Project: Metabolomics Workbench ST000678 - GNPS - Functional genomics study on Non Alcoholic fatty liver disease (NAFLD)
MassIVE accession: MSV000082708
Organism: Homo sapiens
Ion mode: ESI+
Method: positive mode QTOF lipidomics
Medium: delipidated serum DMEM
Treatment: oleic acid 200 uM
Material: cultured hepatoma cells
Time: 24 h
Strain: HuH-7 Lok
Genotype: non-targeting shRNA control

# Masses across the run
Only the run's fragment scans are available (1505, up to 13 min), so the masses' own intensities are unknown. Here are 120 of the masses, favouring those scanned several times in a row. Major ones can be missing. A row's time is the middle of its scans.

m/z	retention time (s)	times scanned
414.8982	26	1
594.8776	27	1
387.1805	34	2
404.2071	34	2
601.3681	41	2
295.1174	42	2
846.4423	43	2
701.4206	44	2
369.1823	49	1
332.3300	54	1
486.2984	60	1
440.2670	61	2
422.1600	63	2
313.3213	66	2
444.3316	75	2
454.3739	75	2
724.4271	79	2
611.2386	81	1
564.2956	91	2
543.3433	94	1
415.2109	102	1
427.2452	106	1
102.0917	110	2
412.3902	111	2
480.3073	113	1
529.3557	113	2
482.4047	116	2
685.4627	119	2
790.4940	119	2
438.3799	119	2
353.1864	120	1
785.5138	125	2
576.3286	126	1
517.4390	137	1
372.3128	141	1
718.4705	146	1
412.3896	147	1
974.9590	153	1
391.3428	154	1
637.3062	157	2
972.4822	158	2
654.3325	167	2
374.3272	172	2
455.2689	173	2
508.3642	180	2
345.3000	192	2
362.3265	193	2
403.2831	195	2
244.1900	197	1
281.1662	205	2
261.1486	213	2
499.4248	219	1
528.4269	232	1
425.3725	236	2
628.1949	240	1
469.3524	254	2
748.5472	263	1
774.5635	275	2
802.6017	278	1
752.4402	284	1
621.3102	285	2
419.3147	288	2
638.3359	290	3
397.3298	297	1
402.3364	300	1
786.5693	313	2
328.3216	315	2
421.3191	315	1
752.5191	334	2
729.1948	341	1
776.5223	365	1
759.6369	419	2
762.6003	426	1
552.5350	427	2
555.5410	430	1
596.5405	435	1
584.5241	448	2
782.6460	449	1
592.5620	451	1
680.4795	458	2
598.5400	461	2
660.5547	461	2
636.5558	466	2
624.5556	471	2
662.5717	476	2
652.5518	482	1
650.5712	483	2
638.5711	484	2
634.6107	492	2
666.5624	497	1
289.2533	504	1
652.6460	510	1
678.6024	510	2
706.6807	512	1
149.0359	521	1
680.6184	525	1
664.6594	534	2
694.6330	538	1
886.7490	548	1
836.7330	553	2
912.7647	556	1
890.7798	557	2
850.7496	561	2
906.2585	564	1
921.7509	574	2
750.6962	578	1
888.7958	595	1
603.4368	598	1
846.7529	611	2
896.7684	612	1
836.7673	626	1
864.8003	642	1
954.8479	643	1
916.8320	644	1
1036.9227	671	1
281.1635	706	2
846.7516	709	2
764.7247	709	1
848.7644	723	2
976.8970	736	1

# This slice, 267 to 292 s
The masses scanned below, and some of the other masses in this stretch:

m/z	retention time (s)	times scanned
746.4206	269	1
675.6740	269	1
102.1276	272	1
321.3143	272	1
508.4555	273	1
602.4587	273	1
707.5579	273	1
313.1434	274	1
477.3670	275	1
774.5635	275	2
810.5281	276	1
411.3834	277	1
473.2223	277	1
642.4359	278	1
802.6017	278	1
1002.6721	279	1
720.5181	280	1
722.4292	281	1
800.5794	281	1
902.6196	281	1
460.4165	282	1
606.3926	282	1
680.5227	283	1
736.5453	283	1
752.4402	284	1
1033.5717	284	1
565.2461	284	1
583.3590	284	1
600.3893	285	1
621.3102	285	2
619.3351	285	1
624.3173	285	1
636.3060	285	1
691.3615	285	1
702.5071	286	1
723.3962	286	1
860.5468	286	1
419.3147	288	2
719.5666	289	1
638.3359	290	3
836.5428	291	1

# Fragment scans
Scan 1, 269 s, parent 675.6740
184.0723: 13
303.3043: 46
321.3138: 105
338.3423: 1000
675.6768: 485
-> Ion formula C44H87N2O2+; adduct and structure open. Likely class: Fatty Acyls.
Peak assignments: 303.3043 C22H39+; 321.3138 C22H41O+; 338.3423 C22H44NO+; 675.6768 C44H87N2O2+ (precursor)

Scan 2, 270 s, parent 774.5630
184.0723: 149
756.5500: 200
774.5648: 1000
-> Probably PC 34:2;O, C42H80NO9P, as [M+H]+.
Peak assignments: 184.0723 C5H15NO4P+; 756.5500 C42H79NO8P+; 774.5648 C42H81NO9P+ (precursor)

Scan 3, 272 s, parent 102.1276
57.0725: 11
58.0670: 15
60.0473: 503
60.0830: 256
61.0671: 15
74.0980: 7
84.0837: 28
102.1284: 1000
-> Tentative composition C6H16N+.

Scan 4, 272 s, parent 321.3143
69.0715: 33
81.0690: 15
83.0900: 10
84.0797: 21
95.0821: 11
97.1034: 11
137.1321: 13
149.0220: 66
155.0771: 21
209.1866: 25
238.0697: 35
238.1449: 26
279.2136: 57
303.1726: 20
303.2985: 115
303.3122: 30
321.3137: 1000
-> Small ions: 137.1321 C10H17+, 84.0797 C5H10N+. No formula scored well. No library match.

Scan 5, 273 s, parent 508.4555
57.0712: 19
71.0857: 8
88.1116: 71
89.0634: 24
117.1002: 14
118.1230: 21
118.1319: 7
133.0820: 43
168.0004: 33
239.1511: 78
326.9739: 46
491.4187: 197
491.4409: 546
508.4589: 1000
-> Ion formula C28H62NO6+; adduct and structure open. A better scan would help confirm this.

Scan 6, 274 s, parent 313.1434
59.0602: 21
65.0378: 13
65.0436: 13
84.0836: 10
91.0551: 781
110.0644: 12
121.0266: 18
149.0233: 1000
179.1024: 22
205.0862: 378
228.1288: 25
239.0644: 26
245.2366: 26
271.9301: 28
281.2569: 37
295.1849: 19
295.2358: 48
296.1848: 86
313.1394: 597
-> Formula candidates: C19H21O4+ 0.91. Top candidate: [M+H]+ of C19H20O4. If C19H21O4+: fragments: 205.0862 C12H13O3+, 149.0233 C8H5O3+, 91.0551 C7H7+. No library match.

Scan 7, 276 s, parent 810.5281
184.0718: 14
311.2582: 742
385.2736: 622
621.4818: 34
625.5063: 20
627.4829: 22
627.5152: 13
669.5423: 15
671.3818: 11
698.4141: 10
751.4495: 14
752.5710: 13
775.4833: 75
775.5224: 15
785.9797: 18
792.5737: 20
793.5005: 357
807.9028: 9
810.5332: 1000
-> Ion C44H77NO10P+, likely [M+NH4]+ of C44H73O10P; structure open. Likely class: Glycerophospholipids.
Peak assignments: 311.2582 C19H35O3+; 793.5005 C44H74O10P+; 810.5332 C44H77NO10P+ (precursor)

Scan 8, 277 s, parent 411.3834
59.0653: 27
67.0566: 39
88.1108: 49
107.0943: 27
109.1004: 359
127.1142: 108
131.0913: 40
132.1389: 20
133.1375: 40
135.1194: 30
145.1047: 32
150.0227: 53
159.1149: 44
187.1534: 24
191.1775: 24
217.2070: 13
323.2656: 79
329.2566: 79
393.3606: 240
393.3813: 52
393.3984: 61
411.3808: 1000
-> Tentative composition C26H51O3+. A better scan would help confirm this.

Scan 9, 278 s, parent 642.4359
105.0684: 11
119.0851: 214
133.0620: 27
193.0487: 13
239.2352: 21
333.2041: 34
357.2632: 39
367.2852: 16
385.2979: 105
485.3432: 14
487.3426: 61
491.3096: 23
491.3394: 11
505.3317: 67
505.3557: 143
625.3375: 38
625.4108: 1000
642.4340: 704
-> Precursor loses NH3 to 625.4108. Small ions: 119.0851 C9H11+. No formula scored well. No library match.

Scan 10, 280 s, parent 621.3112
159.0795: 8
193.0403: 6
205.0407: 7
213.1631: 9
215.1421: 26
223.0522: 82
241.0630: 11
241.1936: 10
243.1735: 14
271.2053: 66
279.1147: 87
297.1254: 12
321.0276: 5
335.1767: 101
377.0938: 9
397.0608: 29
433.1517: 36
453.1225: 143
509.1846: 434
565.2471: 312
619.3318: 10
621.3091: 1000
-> Ion C33H51O7P2+, likely [M+H]+ of C33H50O7P2; structure open. Likely class: Benzene and substituted derivatives.
Peak assignments: 215.1421 C15H19O+; 223.0522 C11H12O3P+; 271.2053 C19H27O+; 279.1147 C15H20O3P+; 397.0608 C17H19O7P2+; 433.1517 C19H31O7P2+; 453.1225 C21H27O7P2+; 509.1846 C25H35O7P2+; 565.2471 C29H43O7P2+; 621.3091 C33H51O7P2+ (precursor)

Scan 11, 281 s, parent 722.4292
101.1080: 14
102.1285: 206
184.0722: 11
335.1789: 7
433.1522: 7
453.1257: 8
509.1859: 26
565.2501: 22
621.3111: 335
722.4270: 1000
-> Small ions: 102.1285 C6H16N+. Formula candidates: C35H64NO14+ 0.26. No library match.

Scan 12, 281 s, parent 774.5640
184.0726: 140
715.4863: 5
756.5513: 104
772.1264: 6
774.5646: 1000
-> Probably PC 34:2;O, C42H80NO9P, as [M+H]+.
Peak assignments: 184.0726 C5H15NO4P+; 756.5513 C42H79NO8P+; 774.5646 C42H81NO9P+ (precursor)

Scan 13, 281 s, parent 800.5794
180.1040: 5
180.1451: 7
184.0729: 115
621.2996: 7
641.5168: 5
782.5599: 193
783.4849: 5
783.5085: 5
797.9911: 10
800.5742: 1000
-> Tentative composition C44H83NO9P+. A better scan would help confirm this.

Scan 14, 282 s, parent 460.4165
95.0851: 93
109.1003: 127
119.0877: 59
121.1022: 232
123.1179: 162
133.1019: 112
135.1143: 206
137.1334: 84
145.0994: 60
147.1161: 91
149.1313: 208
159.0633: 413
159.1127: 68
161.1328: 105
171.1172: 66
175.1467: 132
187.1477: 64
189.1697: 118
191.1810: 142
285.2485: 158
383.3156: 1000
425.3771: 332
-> Small ions: 171.1172 C13H15+, 161.1328 C12H17+, 137.1334 C10H17+, 133.1019 C10H13+, 123.1179 C9H15+, 121.1022 C9H13+, 95.0851 C7H11+. No formula scored well. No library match.

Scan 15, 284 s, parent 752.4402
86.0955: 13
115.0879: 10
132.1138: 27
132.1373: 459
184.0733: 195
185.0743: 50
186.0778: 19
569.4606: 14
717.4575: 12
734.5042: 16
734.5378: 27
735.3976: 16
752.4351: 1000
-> Small ions: 132.1373 C7H18NO+, 132.1138 C5H14N3O+. No formula scored well. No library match.

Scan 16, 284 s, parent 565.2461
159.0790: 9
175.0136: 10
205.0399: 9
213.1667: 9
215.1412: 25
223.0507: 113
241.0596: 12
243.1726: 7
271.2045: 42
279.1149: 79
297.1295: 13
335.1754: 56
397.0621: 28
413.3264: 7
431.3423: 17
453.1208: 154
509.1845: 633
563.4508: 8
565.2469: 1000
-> Tentative composition C29H43O7P2+.
Peak assignments: 271.2045 C19H27O+; 397.0621 C17H19O7P2+; 453.1208 C21H27O7P2+; 509.1845 C25H35O7P2+; 565.2469 C29H43O7P2+ (precursor)

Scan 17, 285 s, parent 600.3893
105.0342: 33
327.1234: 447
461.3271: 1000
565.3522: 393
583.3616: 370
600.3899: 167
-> Tentative composition C35H54NO7+.
Peak assignments: 327.1234 C19H19O5+; 461.3271 C28H45O5+; 565.3522 C35H49O6+; 583.3616 C35H51O7+; 600.3899 C35H54NO7+ (precursor)

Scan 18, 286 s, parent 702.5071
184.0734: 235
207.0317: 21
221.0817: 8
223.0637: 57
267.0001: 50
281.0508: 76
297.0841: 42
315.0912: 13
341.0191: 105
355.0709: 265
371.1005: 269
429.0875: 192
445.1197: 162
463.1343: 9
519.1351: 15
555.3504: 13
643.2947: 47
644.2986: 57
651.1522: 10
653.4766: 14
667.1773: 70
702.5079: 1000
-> phosphatidylcholine; PC 30:2; C38H72NO8P; [M+H]+.
Peak assignments: 184.0734 C5H15NO4P+; 223.0637 C14H9NO2+•; 702.5079 C38H73NO8P+ (precursor)

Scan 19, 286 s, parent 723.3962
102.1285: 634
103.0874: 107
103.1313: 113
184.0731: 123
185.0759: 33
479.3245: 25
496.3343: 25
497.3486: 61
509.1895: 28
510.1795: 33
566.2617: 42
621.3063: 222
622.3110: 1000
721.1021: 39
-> Small ions: 103.0874 C4H11N2O+, 102.1285 C6H16N+. No formula scored well. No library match.

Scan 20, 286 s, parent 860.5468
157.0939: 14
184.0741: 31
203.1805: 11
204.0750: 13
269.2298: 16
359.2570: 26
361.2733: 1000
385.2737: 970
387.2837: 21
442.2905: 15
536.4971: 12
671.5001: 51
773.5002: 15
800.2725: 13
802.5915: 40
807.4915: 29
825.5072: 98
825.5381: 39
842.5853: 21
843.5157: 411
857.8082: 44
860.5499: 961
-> Tentative composition C48H79NO10P+.
Peak assignments: 361.2733 C23H37O3+; 825.5072 C48H74O9P+; 843.5157 C48H76O10P+; 860.5499 C48H79NO10P+ (precursor)

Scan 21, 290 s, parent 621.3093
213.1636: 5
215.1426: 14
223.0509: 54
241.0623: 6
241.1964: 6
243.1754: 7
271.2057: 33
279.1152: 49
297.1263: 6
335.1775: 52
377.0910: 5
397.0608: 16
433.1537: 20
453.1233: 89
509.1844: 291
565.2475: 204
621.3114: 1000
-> Ion C33H51O7P2+, likely [M+H]+ of C33H50O7P2; structure open.
Peak assignments: 215.1426 C15H19O+; 271.2057 C19H27O+; 397.0608 C17H19O7P2+; 433.1537 C19H31O7P2+; 453.1233 C21H27O7P2+; 509.1844 C25H35O7P2+; 565.2475 C29H43O7P2+; 621.3114 C33H51O7P2+ (precursor)

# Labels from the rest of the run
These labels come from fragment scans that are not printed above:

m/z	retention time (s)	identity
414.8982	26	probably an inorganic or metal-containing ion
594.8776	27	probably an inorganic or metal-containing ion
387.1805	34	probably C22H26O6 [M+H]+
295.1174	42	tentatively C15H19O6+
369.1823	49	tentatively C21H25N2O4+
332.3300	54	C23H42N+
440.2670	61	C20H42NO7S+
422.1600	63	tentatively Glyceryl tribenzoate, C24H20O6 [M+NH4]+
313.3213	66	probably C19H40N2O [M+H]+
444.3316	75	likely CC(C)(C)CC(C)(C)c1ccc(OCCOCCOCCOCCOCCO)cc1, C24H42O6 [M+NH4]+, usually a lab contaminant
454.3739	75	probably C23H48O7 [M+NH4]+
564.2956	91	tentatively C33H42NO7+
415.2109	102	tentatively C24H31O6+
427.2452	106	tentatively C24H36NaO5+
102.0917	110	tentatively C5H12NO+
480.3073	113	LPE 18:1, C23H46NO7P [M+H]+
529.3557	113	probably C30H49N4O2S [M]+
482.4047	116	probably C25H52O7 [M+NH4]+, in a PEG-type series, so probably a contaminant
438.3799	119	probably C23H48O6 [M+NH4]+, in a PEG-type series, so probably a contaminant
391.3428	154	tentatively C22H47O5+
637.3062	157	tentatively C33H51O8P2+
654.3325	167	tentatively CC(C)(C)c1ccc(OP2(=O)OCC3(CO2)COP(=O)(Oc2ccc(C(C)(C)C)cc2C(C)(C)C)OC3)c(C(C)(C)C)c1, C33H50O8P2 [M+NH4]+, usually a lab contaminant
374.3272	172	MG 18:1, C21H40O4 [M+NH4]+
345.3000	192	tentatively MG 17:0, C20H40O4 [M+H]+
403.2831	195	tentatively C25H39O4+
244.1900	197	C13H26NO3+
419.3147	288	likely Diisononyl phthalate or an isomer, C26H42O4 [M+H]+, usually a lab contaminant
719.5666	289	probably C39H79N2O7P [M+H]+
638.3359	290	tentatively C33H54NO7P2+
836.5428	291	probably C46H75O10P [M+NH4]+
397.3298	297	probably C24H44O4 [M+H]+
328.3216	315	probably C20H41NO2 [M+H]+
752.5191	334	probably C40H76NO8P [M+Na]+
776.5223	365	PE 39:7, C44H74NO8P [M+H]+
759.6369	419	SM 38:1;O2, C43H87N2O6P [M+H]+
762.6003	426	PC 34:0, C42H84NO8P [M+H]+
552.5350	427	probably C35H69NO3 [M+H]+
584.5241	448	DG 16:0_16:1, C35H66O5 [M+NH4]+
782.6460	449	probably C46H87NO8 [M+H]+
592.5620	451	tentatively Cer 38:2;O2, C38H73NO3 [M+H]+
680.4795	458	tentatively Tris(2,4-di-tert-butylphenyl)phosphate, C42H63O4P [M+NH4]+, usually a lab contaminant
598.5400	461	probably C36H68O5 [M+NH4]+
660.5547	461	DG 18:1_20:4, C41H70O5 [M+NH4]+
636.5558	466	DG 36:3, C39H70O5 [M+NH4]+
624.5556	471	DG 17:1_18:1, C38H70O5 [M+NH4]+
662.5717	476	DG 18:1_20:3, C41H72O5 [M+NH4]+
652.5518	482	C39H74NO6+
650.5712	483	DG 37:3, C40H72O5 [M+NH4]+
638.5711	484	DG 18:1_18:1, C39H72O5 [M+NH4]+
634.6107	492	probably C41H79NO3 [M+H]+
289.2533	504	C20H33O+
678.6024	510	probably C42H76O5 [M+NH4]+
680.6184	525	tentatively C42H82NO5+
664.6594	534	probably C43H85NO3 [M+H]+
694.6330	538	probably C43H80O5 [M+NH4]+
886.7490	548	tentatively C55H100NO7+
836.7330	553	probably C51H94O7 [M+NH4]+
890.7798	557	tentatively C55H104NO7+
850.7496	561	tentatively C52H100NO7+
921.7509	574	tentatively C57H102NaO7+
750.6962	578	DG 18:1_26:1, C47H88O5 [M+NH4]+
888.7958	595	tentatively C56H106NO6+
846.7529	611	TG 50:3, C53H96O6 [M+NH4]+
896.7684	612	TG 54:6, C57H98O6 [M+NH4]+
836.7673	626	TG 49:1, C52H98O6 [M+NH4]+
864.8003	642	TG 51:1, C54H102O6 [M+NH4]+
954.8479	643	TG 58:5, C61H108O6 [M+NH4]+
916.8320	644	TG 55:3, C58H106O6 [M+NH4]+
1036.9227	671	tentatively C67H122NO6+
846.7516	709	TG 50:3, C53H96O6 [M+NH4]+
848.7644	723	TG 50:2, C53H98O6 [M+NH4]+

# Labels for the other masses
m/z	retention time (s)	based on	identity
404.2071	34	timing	probably [M+NH4]+ of the molecule that gives 387.1805 (C22H26O6)
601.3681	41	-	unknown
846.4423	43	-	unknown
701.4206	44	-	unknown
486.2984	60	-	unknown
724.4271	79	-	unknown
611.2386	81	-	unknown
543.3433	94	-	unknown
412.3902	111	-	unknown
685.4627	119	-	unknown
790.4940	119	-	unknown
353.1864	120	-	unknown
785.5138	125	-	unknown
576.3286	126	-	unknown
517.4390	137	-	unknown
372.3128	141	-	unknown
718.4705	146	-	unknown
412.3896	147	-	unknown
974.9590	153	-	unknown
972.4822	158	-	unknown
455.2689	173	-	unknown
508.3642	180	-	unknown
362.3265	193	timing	probably [M+NH4]+ of the molecule that gives 345.3000 (tentatively MG 17:0)
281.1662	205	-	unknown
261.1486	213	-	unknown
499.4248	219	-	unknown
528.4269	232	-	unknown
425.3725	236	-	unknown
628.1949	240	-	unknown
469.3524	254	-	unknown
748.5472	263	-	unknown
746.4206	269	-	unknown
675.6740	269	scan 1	C44H87N2O2+
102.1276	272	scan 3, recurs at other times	tentatively C6H16N+ (perhaps background, or a peak's tail)
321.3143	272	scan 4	unknown
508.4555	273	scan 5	probably C28H62NO6+
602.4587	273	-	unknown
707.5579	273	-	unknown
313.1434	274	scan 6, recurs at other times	unknown (perhaps background, or a peak's tail)
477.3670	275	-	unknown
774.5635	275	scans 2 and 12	likely PC 34:2;O, C42H80NO9P [M+H]+
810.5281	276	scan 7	probably C44H73O10P [M+NH4]+
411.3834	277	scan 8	tentatively C26H51O3+
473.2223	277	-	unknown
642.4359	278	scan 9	unknown
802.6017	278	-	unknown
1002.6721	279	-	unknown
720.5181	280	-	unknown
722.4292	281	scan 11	unknown
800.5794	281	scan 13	tentatively C44H83NO9P+
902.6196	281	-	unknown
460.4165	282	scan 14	unknown
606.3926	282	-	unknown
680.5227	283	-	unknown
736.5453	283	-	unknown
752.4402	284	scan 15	unknown
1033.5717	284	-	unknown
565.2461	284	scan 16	tentatively C29H43O7P2+
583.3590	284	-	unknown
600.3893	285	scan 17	tentatively C35H54NO7+
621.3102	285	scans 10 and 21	probably C33H50O7P2 [M+H]+
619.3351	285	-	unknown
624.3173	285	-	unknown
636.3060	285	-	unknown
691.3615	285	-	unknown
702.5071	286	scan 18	PC 30:2, C38H72NO8P [M+H]+
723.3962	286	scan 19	unknown
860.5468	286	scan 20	tentatively C48H79NO10P+
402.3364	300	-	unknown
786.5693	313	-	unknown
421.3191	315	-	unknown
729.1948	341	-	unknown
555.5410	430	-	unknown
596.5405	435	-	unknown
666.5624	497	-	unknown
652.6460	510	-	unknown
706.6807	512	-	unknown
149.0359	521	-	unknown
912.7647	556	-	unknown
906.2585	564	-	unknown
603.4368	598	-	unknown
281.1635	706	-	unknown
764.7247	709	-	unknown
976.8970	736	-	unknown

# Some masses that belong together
- At 34 s, 2 masses probably come from one molecule, C22H26O6: 387.1805 [M+H]+ and 404.2071 [M+NH4]+.
- At 192 s, 2 masses probably come from one molecule, tentatively MG 17:0 (C20H40O4): 345.3000 [M+H]+ and 362.3265 [M+NH4]+.